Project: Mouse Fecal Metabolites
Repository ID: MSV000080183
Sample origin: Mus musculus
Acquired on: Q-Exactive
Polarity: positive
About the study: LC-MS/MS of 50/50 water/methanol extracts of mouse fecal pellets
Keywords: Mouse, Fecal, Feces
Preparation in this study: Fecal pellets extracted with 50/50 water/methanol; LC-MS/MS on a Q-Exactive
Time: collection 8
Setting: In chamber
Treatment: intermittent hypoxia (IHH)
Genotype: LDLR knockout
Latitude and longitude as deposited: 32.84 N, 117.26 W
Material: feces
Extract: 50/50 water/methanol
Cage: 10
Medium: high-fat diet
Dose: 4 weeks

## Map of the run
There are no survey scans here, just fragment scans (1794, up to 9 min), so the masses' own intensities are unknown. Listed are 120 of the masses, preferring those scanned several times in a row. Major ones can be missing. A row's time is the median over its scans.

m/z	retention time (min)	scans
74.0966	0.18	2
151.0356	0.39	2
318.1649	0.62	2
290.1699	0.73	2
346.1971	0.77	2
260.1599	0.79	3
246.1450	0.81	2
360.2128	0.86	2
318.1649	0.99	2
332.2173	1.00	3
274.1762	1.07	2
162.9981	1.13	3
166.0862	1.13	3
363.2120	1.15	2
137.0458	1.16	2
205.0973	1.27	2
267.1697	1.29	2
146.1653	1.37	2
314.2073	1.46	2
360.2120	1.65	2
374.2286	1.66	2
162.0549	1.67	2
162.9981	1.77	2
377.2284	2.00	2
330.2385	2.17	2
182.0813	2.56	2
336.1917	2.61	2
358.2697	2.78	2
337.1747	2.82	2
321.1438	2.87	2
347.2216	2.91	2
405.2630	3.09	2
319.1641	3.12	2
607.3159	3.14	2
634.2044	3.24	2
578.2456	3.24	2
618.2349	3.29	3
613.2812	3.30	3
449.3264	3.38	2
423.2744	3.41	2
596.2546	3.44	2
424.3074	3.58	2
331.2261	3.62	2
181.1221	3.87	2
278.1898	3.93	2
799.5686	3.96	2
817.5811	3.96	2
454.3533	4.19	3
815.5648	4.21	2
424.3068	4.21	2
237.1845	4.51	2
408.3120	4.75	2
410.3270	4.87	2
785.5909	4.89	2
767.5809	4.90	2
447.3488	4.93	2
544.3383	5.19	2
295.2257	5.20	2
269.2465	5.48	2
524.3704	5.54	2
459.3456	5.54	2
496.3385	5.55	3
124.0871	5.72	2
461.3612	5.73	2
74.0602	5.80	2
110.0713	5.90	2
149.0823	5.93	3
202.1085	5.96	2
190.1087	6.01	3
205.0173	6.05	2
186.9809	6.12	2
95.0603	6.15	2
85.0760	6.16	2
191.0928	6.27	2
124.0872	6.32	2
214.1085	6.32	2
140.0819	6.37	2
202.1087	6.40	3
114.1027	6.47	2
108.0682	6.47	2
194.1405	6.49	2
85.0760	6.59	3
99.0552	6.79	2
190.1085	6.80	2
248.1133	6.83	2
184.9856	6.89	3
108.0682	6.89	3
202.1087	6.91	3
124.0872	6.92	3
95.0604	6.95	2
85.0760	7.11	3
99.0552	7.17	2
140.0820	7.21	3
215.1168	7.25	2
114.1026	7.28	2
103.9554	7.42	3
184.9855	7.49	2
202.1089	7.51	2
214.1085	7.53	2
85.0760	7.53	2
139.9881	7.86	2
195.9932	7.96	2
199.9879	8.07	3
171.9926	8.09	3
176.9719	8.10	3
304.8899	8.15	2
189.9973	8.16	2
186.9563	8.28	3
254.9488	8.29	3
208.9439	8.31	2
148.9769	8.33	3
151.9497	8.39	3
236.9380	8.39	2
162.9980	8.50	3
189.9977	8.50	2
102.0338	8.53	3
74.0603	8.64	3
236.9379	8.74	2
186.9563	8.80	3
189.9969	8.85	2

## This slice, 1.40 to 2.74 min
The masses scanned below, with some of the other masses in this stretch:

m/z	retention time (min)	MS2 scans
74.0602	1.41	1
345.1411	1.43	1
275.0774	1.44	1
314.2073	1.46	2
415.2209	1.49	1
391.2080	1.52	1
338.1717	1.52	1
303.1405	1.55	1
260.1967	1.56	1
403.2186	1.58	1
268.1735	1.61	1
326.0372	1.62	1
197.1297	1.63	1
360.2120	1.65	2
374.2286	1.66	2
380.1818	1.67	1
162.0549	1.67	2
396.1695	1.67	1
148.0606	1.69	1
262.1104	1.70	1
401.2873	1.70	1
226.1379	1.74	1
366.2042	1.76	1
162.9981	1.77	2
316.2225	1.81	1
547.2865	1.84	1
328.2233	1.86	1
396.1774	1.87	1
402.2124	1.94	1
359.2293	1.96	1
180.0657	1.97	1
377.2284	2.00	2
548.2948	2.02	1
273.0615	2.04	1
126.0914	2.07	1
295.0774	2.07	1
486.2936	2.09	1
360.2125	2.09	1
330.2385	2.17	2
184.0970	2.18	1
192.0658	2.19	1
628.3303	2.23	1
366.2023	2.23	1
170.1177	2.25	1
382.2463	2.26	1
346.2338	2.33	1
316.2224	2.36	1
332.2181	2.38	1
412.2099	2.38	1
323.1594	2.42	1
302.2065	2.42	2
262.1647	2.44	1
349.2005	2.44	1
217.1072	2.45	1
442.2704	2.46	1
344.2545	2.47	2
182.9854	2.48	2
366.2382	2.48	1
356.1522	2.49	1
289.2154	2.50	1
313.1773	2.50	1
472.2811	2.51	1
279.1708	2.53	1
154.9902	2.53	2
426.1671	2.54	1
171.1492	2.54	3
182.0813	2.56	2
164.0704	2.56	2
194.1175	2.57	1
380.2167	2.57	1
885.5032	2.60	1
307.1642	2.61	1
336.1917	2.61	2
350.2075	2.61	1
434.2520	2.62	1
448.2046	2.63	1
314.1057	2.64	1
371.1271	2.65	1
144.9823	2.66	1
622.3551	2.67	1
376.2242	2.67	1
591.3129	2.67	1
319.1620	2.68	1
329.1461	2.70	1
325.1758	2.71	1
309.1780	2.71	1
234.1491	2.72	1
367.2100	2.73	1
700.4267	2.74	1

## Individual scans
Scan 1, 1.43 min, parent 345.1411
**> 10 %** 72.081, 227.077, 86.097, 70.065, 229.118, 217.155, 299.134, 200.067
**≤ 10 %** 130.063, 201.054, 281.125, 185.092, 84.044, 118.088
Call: Tentative composition C18H21N2O5+. This spectrum alone may not be enough to confirm it.
Peak formulas, by exact mass: 229.118 C10H17N2O4+; 201.054 C12H9O3+; 185.092 C8H13N2O3+; 86.097 C5H12N+; 84.044 C4H6NO+; 72.081 C4H10N+; 70.065 C4H8N+
Candidates for C18H20N2O5 [M+H]+, with the chance of each: Tyr-Tyr, NC(Cc1ccc(O)cc1)C(=O)NC(Cc1ccc(O)cc1)C(=O)O (0.28); other (0.72)

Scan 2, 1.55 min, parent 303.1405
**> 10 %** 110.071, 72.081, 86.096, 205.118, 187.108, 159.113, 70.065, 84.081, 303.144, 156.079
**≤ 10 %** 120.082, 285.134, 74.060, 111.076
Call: Small ions: 86.096 C5H12N+, 84.081 C5H10N+, 74.060 C3H8NO+, 72.081 C4H10N+, 70.065 C4H8N+. No confident formula. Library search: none.

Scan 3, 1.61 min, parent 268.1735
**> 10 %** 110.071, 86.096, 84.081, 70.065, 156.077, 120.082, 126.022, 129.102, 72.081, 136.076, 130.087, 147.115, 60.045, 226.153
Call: Ion C14H23N2O3+, likely [M+H]+ of C14H22N2O3; structure open. What was isolated is the M+1 isotope of that ion.

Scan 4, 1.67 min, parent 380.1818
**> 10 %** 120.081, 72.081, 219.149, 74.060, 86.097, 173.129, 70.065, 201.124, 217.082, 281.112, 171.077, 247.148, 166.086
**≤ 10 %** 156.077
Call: Likely Val-Phe-Asp, CC(C)C(N)C(=O)NC(Cc1ccccc1)C(=O)NC(CC(=O)O)C(=O)O or a close isomer (C18H25N3O6, [M+H]+). Class: Polypeptides.
Peak formulas, by exact mass: 281.112 C13H17N2O5+; 219.149 C13H19N2O+; 217.082 C8H13N2O5+; 201.124 C9H17N2O3+; 173.129 C8H17N2O2+; 171.077 C7H11N2O3+; 166.086 C9H12NO2+; 156.077 C6H10N3O2+; 120.081 C8H10N+; 86.097 C5H12N+; 74.060 C3H8NO+; 72.081 C4H10N+; 70.065 C4H8N+

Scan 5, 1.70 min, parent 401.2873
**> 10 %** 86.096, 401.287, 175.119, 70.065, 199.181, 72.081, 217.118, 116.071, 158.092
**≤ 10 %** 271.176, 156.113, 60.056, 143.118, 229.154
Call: Ion C18H37N6O4+, likely [M+H]+ of C18H36N6O4; structure open. Class: Polypeptides. A better scan would help confirm this.
Peak formulas, by exact mass: 401.287 C18H37N6O4+ (precursor); 271.176 C12H23N4O3+; 229.154 C11H21N2O3+; 199.181 C11H23N2O+; 175.119 C6H15N4O2+; 158.092 C6H12N3O2+; 156.113 C7H14N3O+; 143.118 C7H15N2O+; 116.071 C5H10NO2+; 86.096 C5H12N+; 72.081 C4H10N+; 70.065 C4H8N+
Candidates for C18H36N6O4 [M+H]+, with the chance of each: leucylleucylarginine, CC(C)CC(N)C(=O)NC(CC(C)C)C(=O)NC(CCCN=C(N)N)C(=O)O (0.11); leucylisoleucylarginine, CCC(C)C(NC(=O)C(N)CC(C)C)C(=O)NC(CCCN=C(N)N)C(=O)O (0.05); other (0.84)

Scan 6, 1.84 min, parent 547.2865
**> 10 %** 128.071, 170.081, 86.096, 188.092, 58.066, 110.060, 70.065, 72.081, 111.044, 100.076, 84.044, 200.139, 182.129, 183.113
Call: Small ions: 86.096 C5H12N+, 84.044 C4H6NO+, 72.081 C4H10N+, 70.065 C4H8N+, 58.066 C3H8N+. No confident formula. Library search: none.

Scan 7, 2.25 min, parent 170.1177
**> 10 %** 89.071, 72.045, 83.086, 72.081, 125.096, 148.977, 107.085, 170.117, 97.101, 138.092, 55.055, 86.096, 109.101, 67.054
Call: Composition C9H16NO2+; not identified further.
Peak formulas, by exact mass: 170.117 C9H16NO2+ (precursor); 138.092 C8H12NO+; 125.096 C8H13O+; 109.101 C8H13+; 107.085 C8H11+; 97.101 C7H13+; 86.096 C5H12N+; 83.086 C6H11+; 72.081 C4H10N+; 72.045 C3H6NO+; 67.054 C5H7+; 55.055 C4H7+

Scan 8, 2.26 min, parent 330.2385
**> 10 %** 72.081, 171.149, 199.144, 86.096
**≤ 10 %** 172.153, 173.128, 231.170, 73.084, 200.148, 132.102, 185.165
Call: Ion C16H32N3O4+, likely [M+H]+ of C16H31N3O4; structure open.
Peak formulas, by exact mass: 231.170 C11H23N2O3+; 199.144 C10H19N2O2+; 173.128 C8H17N2O2+; 171.149 C9H19N2O+; 86.096 C5H12N+; 72.081 C4H10N+
Candidates for C16H31N3O4 [M+H]+, with the chance of each: Val-Val-Leu, CC(C)CC(NC(=O)C(NC(=O)C(N)C(C)C)C(C)C)C(=O)O (0.29); Val-Val-Ile, CCC(C)C(NC(=O)C(NC(=O)C(N)C(C)C)C(C)C)C(=O)O (0.18); other (0.53)

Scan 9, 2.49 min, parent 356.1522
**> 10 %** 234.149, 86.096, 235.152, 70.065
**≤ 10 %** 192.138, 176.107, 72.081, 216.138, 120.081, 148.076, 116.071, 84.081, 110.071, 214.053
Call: Small ions: 120.081 C8H10N+, 86.096 C5H12N+, 72.081 C4H10N+, 70.065 C4H8N+. Ranked ion formulas (unconfirmed): C17H26NO5S+, score 0.49. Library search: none.

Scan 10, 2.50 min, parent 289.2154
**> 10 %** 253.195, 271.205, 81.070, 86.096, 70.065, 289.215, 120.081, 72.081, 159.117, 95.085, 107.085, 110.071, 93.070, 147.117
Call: Mass differences fit H2O to 271.205, 2 H2O to 253.195. Small ions: 159.117 C12H15+, 147.117 C11H15+, 107.085 C8H11+, 95.085 C7H11+, 93.070 C7H9+, 86.096 C5H12N+, 81.070 C6H9+, 72.081 C4H10N+, 70.065 C4H8N+. No confident formula. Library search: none.

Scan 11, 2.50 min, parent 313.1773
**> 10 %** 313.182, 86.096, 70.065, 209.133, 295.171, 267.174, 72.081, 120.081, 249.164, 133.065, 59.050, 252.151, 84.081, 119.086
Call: Mass differences fit CH2O2 to 267.174. Small ions: 120.081 C8H10N+, 119.086 C9H11+, 86.096 C5H12N+, 84.081 C5H10N+, 72.081 C4H10N+, 70.065 C4H8N+, 59.050 C3H7O+. No confident formula. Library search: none.

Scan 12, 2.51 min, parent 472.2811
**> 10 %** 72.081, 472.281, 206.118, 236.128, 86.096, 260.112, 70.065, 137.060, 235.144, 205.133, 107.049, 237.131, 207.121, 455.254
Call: Ion C26H38N3O5+, likely [M+H]+ of C26H37N3O5; structure open. Class: Phenols. A better scan would help confirm this.
Peak formulas, by exact mass: 472.281 C26H38N3O5+ (precursor); 455.254 C26H35N2O5+; 236.128 C13H18NO3+; 235.144 C13H19N2O2+; 206.118 C12H16NO2+; 205.133 C12H17N2O+; 137.060 C8H9O2+; 107.049 C7H7O+; 86.096 C5H12N+; 72.081 C4H10N+; 70.065 C4H8N+
Candidates for C26H37N3O5 [M+H]+, with the chance of each: COc1cc(CCC(=O)NCCCN(CCCCN)C(=O)CCc2ccc(O)cc2)ccc1O (in silico) (0.10); COc1cc(CCC(=O)N(CCCCN)CCCNC(=O)CCc2ccc(O)cc2)ccc1O (in silico) (0.04); other (0.86)

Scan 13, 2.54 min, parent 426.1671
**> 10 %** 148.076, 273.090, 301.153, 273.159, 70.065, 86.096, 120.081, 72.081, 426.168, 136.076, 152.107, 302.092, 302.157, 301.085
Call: Small ions: 120.081 C8H10N+, 86.096 C5H12N+, 72.081 C4H10N+, 70.065 C4H8N+. No confident formula. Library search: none.

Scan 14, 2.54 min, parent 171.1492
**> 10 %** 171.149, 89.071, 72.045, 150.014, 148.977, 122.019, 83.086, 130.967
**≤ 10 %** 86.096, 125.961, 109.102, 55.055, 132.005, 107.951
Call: Tentatively 3-Cyclohexyl-1,1-dimethylurea, CN(C)C(=O)NC1CCCCC1 (C9H18N2O, [M+H]+).
Peak formulas, by exact mass: 171.149 C9H19N2O+ (precursor); 109.102 C8H13+; 89.071 C3H9N2O+; 86.096 C5H12N+; 83.086 C6H11+; 72.045 C3H6NO+; 55.055 C4H7+
Candidates for C9H18N2O [M+H]+, with the chance of each: 3-Cyclohexyl-1,1-dimethylurea, CN(C)C(=O)NC1CCCCC1 (0.62); other (0.38)

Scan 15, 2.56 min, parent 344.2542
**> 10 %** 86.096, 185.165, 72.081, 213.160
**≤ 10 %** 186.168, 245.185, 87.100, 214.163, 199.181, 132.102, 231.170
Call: Ion C17H34N3O4+, likely [M+H]+ of C17H33N3O4; structure open. Class: Polypeptides.
Peak formulas, by exact mass: 245.185 C12H25N2O3+; 213.160 C11H21N2O2+; 199.181 C11H23N2O+; 185.165 C10H21N2O+; 132.102 C6H14NO2+; 86.096 C5H12N+; 72.081 C4H10N+
Candidates for C17H33N3O4 [M+H]+, with the chance of each: Val-Ile-Ile, CCC(C)C(NC(=O)C(NC(=O)C(N)C(C)C)C(C)CC)C(=O)O (0.06); Val-Ile-Leu, CCC(C)C(NC(=O)C(N)C(C)C)C(=O)NC(CC(C)C)C(=O)O (0.04); Val-Leu-Ile, CCC(C)C(NC(=O)C(CC(C)C)NC(=O)C(N)C(C)C)C(=O)O (0.03); other (0.87)

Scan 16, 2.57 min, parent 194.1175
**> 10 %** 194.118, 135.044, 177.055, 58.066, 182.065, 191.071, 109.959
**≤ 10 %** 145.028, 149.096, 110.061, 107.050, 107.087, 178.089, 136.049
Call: Ion C11H16NO2+, likely [M+H]+ of C11H15NO2; structure open.
Peak formulas, by exact mass: 194.118 C11H16NO2+ (precursor); 149.096 C10H13O+; 135.044 C8H7O2+; 110.061 C6H8NO+; 107.087 C8H11+; 107.050 C7H7O+; 58.066 C3H8N+

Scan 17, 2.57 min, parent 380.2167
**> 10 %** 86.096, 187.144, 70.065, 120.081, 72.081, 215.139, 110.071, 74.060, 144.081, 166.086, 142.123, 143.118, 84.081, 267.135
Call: [M+H]+ of C19H29N3O5; a weak lead is Thr-Ile-Phe, CCC(C)C(NC(=O)C(N)C(C)O)C(=O)NC(Cc1ccccc1)C(=O)O or something close to it. Class: Polypeptides. A better scan would help confirm this.
Peak formulas, by exact mass: 267.135 C13H19N2O4+; 215.139 C10H19N2O3+; 187.144 C9H19N2O2+; 166.086 C9H12NO2+; 144.081 C10H10N+; 143.118 C7H15N2O+; 142.123 C8H16NO+; 120.081 C8H10N+; 110.071 C5H8N3+; 86.096 C5H12N+; 84.081 C5H10N+; 74.060 C3H8NO+; 72.081 C4H10N+; 70.065 C4H8N+
Candidates for C19H29N3O5 [M+H]+, with the chance of each: Thr-Ile-Phe, CCC(C)C(NC(=O)C(N)C(C)O)C(=O)NC(Cc1ccccc1)C(=O)O (0.12); Ile-Thr-Phe, CCC(C)C(N)C(=O)NC(C(=O)NC(Cc1ccccc1)C(=O)O)C(C)O (0.03); other (0.85)

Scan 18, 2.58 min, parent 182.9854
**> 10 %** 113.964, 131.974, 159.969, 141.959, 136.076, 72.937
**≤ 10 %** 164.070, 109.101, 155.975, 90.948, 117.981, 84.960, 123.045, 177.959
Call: Likely inorganic or metal-containing ion.

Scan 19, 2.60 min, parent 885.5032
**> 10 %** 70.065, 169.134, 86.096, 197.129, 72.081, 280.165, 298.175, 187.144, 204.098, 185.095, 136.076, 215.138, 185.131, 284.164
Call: Small ions: 86.096 C5H12N+, 72.081 C4H10N+, 70.065 C4H8N+. No confident formula. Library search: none.

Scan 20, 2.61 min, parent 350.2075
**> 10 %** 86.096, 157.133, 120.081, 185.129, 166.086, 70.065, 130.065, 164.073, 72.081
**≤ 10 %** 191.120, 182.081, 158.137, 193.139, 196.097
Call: Ion C18H28N3O4+, likely [M+H]+ of C18H27N3O4; structure open. Class: Polypeptides.
Peak formulas, by exact mass: 196.097 C10H14NO3+; 185.129 C9H17N2O2+; 182.081 C9H12NO3+; 166.086 C9H12NO2+; 157.133 C8H17N2O+; 130.065 C9H8N+; 120.081 C8H10N+; 86.096 C5H12N+; 72.081 C4H10N+; 70.065 C4H8N+
Candidates for C18H27N3O4 [M+H]+, with the chance of each: Ala-Ile-Phe, CCC(C)C(NC(=O)C(C)N)C(=O)NC(Cc1ccccc1)C(=O)O (0.08); Leu-Ala-Phe, CC(C)CC(N)C(=O)NC(C)C(=O)NC(Cc1ccccc1)C(=O)O (0.05); other (0.87)

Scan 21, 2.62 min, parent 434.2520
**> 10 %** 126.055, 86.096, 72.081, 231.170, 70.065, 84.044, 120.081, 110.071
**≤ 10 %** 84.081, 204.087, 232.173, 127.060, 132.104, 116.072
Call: Ion C19H36N3O8+, likely [M+H]+ of C19H35N3O8; structure open.
Peak formulas, by exact mass: 231.170 C11H23N2O3+; 204.087 C8H14NO5+; 126.055 C6H8NO2+; 120.081 C8H10N+; 110.071 C5H8N3+; 86.096 C5H12N+; 84.081 C5H10N+; 84.044 C4H6NO+; 72.081 C4H10N+; 70.065 C4H8N+

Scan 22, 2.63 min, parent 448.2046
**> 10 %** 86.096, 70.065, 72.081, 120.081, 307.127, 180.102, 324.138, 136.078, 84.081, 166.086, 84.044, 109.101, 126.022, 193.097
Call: Tentative composition C20H31N3NaO7+. Another ion of the same compound would help confirm this.
Peak formulas, by exact mass: 180.102 C10H14NO2+; 166.086 C9H12NO2+; 120.081 C8H10N+; 109.101 C8H13+; 86.096 C5H12N+; 84.081 C5H10N+; 84.044 C4H6NO+; 72.081 C4H10N+; 70.065 C4H8N+

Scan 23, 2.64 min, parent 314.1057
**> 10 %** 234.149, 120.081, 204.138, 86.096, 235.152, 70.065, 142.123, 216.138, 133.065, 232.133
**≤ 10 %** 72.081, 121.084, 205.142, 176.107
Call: Mass differences fit SO3 to 234.149. Ranked ion formulas (unconfirmed): C14H20NO5S+, score 0.51. The first would be C14H19NO5S as [M+H]+. If C14H20NO5S+: fragment formulas: 234.149 C14H20NO2+, 232.133 C14H18NO2+, 216.138 C14H18NO+, 204.138 C13H18NO+, 176.107 C11H14NO+, 142.123 C8H16NO+, 133.065 C9H9O+, 120.081 C8H10N+, 86.096 C5H12N+, 72.081 C4H10N+, 70.065 C4H8N+. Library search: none.

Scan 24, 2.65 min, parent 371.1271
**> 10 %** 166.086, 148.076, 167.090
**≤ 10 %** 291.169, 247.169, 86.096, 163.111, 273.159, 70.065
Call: Small ions: 86.096 C5H12N+. Ranked ion formulas (unconfirmed): C16H23N2O6S+, score 0.16. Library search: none.

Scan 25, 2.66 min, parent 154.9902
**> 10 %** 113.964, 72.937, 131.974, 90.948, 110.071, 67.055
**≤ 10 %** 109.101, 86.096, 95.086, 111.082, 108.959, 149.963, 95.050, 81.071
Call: Likely inorganic or metal-containing ion.

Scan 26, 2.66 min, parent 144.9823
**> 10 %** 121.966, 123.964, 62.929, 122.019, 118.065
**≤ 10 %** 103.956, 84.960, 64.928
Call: Likely inorganic or metal-containing ion.

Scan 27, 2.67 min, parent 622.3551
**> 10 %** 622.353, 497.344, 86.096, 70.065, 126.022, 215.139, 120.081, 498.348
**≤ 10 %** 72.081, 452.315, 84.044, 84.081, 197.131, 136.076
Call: Small ions: 120.081 C8H10N+, 86.096 C5H12N+, 84.081 C5H10N+, 84.044 C4H6NO+, 72.081 C4H10N+, 70.065 C4H8N+. No confident formula. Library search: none.

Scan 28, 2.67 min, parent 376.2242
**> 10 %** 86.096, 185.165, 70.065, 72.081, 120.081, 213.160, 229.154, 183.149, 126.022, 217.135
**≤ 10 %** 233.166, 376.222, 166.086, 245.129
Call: Ion C20H30N3O4+, likely [M+H]+ of C20H29N3O4; structure open.
Peak formulas, by exact mass: 376.222 C20H30N3O4+ (precursor); 245.129 C14H17N2O2+; 233.166 C14H21N2O+; 229.154 C11H21N2O3+; 217.135 C13H17N2O+; 213.160 C11H21N2O2+; 185.165 C10H21N2O+; 183.149 C10H19N2O+; 166.086 C9H12NO2+; 120.081 C8H10N+; 86.096 C5H12N+; 72.081 C4H10N+; 70.065 C4H8N+

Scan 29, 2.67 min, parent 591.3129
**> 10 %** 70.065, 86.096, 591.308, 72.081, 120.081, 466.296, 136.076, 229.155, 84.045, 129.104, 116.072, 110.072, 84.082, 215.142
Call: Small ions: 120.081 C8H10N+, 116.072 C5H10NO2+, 86.096 C5H12N+, 84.082 C5H10N+, 84.045 C4H6NO+, 72.081 C4H10N+, 70.065 C4H8N+. No confident formula. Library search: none.

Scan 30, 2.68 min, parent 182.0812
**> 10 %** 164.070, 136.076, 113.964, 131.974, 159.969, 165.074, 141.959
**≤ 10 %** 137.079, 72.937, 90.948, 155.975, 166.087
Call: Ion C9H12NO3+, likely [M+H]+ of C9H11NO3; structure open.
Peak formulas, by exact mass: 164.070 C9H10NO2+; 136.076 C8H10NO+

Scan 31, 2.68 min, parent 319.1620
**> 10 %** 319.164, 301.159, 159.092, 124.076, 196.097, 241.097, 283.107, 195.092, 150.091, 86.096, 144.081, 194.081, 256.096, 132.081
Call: Tentative composition C17H23N2O4+. A better scan would help confirm this.
Peak formulas, by exact mass: 319.164 C17H23N2O4+ (precursor); 256.096 C15H14NO3+; 241.097 C14H13N2O2+; 196.097 C10H14NO3+; 194.081 C10H12NO3+; 159.092 C10H11N2+; 150.091 C9H12NO+; 144.081 C10H10N+; 132.081 C9H10N+; 124.076 C7H10NO+; 86.096 C5H12N+

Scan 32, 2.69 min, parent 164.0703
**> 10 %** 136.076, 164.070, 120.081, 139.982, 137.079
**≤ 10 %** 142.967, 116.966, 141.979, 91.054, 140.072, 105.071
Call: Appears at about the same time as scan 30, and together they fit one molecule, C9H11NO3, as [M+H]+ there and [M+H-H2O]+ here. [M+H-H2O]+ of C9H11NO3; a weak lead is Tyrosine, NC(Cc1ccc(O)cc1)C(=O)O or something close to it.
Peak formulas, by exact mass: 164.070 C9H10NO2+ (precursor); 136.076 C8H10NO+; 120.081 C8H10N+; 91.054 C7H7+
Candidates for C9H11NO3 [M+H-H2O]+, with the chance of each: Tyrosine, NC(Cc1ccc(O)cc1)C(=O)O (0.07); 3-Hydroxyphenylalanine, NC(Cc1cccc(O)c1)C(=O)O (0.03); other (0.90)

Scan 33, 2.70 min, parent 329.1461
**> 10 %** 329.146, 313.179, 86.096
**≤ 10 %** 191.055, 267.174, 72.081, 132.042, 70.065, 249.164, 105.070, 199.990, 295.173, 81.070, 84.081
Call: Composition C16H22N2NaO4+; not identified further. Another ion of the same compound would help confirm this.
Peak formulas, by exact mass: 329.146 C16H22N2NaO4+ (precursor); 132.042 C6H7NNaO+; 105.070 C8H9+; 86.096 C5H12N+; 84.081 C5H10N+; 81.070 C6H9+; 72.081 C4H10N+; 70.065 C4H8N+

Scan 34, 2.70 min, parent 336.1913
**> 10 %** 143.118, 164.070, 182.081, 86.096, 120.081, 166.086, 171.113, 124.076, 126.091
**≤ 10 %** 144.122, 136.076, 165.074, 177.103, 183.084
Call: [M+H]+ of C17H25N3O4; a weak lead is Gly-Leu-Phe, CC(C)CC(NC(=O)CN)C(=O)NC(Cc1ccccc1)C(=O)O or something close to it.
Peak formulas, by exact mass: 182.081 C9H12NO3+; 177.103 C10H13N2O+; 171.113 C8H15N2O2+; 166.086 C9H12NO2+; 164.070 C9H10NO2+; 143.118 C7H15N2O+; 136.076 C8H10NO+; 126.091 C7H12NO+; 124.076 C7H10NO+; 120.081 C8H10N+; 86.096 C5H12N+
Candidates for C17H25N3O4 [M+H]+, with the chance of each: Gly-Leu-Phe, CC(C)CC(NC(=O)CN)C(=O)NC(Cc1ccccc1)C(=O)O (0.14); Leu-Gly-Phe, CC(C)CC(N)C(=O)NCC(=O)NC(Cc1ccccc1)C(=O)O (0.04); Gly-Ile-Phe, CCC(C)C(NC(=O)CN)C(=O)NC(Cc1ccccc1)C(=O)O (0.04); other (0.78)

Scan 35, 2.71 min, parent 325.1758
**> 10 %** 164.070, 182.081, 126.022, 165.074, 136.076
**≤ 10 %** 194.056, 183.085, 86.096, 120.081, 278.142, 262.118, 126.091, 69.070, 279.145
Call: Tentative composition C19H26NaO3+. Another ion of the same compound would help confirm this. Some main peaks are unassigned, so the spectrum may be mixed.

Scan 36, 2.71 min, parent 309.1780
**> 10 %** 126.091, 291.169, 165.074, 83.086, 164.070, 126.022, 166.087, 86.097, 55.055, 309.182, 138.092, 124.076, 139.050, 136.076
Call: Tentative composition C16H25N2O4+. This spectrum alone may not be enough to confirm it.
Peak formulas, by exact mass: 309.182 C16H25N2O4+ (precursor); 291.169 C16H23N2O3+; 166.087 C9H12NO2+; 164.070 C9H10NO2+; 139.050 C6H7N2O2+; 138.092 C8H12NO+; 136.076 C8H10NO+; 126.091 C7H12NO+; 124.076 C7H10NO+; 86.097 C5H12N+; 83.086 C6H11+; 55.055 C4H7+

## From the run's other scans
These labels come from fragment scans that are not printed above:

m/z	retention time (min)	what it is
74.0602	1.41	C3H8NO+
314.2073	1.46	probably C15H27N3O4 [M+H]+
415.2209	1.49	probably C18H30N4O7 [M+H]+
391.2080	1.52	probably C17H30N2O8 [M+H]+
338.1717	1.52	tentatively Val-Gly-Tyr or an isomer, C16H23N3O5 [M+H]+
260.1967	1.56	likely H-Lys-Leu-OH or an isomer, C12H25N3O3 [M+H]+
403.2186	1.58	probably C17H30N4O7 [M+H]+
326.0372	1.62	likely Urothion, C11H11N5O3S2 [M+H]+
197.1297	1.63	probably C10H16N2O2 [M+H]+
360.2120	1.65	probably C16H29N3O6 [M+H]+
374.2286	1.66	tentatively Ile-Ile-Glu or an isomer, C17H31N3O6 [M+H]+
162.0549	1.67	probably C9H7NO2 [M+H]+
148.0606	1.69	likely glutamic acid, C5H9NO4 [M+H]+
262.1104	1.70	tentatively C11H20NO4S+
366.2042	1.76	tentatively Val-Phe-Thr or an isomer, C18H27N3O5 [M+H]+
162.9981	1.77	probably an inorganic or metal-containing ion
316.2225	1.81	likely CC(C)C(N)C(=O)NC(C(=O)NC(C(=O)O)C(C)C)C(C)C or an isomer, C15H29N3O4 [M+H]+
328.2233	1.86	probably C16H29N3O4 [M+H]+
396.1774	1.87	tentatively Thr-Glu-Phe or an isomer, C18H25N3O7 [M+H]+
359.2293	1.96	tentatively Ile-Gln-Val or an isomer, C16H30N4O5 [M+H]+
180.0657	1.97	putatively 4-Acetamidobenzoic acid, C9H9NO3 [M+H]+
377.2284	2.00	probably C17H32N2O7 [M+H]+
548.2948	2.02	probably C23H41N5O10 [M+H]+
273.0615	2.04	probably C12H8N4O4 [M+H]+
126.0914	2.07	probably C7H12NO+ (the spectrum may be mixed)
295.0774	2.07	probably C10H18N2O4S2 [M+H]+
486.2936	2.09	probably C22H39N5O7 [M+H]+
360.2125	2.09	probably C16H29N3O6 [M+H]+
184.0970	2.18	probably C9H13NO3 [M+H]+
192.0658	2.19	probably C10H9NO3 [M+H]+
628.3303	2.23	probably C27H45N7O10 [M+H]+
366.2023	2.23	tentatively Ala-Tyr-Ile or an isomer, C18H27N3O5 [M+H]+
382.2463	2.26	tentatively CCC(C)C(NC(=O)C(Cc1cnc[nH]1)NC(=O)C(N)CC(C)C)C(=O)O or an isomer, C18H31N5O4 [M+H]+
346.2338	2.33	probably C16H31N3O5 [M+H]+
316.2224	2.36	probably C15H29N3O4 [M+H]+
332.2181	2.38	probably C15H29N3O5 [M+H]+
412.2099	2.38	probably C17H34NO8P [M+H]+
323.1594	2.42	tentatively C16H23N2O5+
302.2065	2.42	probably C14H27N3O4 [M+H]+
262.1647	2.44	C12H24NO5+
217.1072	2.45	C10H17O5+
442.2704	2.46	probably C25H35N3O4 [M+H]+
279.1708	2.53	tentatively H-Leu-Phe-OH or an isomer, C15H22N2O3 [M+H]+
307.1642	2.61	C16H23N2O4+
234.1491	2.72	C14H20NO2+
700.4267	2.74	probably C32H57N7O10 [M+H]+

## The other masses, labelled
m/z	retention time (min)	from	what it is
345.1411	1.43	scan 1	tentatively C18H21N2O5+
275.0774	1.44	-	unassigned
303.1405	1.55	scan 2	unassigned
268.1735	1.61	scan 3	perhaps an isotope peak of C14H23N2O3+
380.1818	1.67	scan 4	likely Val-Phe-Asp or an isomer, C18H25N3O6 [M+H]+
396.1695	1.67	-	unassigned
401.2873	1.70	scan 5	probably C18H36N6O4 [M+H]+
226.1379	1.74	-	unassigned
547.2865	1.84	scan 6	unassigned
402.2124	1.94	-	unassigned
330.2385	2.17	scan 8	probably C16H31N3O4 [M+H]+
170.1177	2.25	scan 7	C9H16NO2+
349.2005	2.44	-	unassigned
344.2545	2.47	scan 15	probably C17H33N3O4 [M+H]+
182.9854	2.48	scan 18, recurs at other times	probably an inorganic or metal-containing ion (perhaps background, or a peak's tail)
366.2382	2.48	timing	probably [M+Na]+ of the molecule that gives 344.2545 (C17H33N3O4)
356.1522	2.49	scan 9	unassigned
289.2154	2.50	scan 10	unassigned
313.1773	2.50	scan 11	unassigned
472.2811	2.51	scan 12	probably C26H37N3O5 [M+H]+
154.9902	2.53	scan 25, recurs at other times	probably an inorganic or metal-containing ion (perhaps background, or a peak's tail)
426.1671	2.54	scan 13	unassigned
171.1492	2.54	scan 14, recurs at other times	tentatively 3-Cyclohexyl-1,1-dimethylurea, C9H18N2O [M+H]+ (perhaps background, or a peak's tail)
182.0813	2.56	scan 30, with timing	probably [M+H]+ of the molecule that gives 164.0704 (tentatively Tyrosine or an isomer)
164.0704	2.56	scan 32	tentatively Tyrosine or an isomer, C9H11NO3 [M+H-H2O]+
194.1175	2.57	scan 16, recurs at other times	probably C11H15NO2 [M+H]+ (perhaps background, or a peak's tail)
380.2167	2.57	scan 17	tentatively Thr-Ile-Phe or an isomer, C19H29N3O5 [M+H]+
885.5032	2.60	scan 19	unassigned
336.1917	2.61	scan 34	tentatively Gly-Leu-Phe or an isomer, C17H25N3O4 [M+H]+
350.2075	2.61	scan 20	probably C18H27N3O4 [M+H]+
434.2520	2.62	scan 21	probably C19H35N3O8 [M+H]+
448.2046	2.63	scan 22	tentatively C20H31N3NaO7+
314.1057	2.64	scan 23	unassigned
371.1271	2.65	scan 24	unassigned
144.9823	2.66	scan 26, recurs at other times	probably an inorganic or metal-containing ion (perhaps background, or a peak's tail)
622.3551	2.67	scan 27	unassigned
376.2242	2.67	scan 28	probably C20H29N3O4 [M+H]+
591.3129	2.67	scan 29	unassigned
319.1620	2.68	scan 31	tentatively C17H23N2O4+
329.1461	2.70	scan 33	probably C16H22N2NaO4+
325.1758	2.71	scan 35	tentatively C19H26NaO3+ (the spectrum may be mixed)
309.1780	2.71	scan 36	tentatively C16H25N2O4+
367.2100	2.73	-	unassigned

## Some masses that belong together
- At 2.47 min, 2 masses probably come from one molecule, C17H33N3O4: 344.2545 [M+H]+ and 366.2382 [M+Na]+.
- At 2.56 min, 2 masses probably come from one molecule, tentatively Tyrosine or an isomer (C9H11NO3): 164.0704 [M+H-H2O]+ and 182.0813 [M+H]+.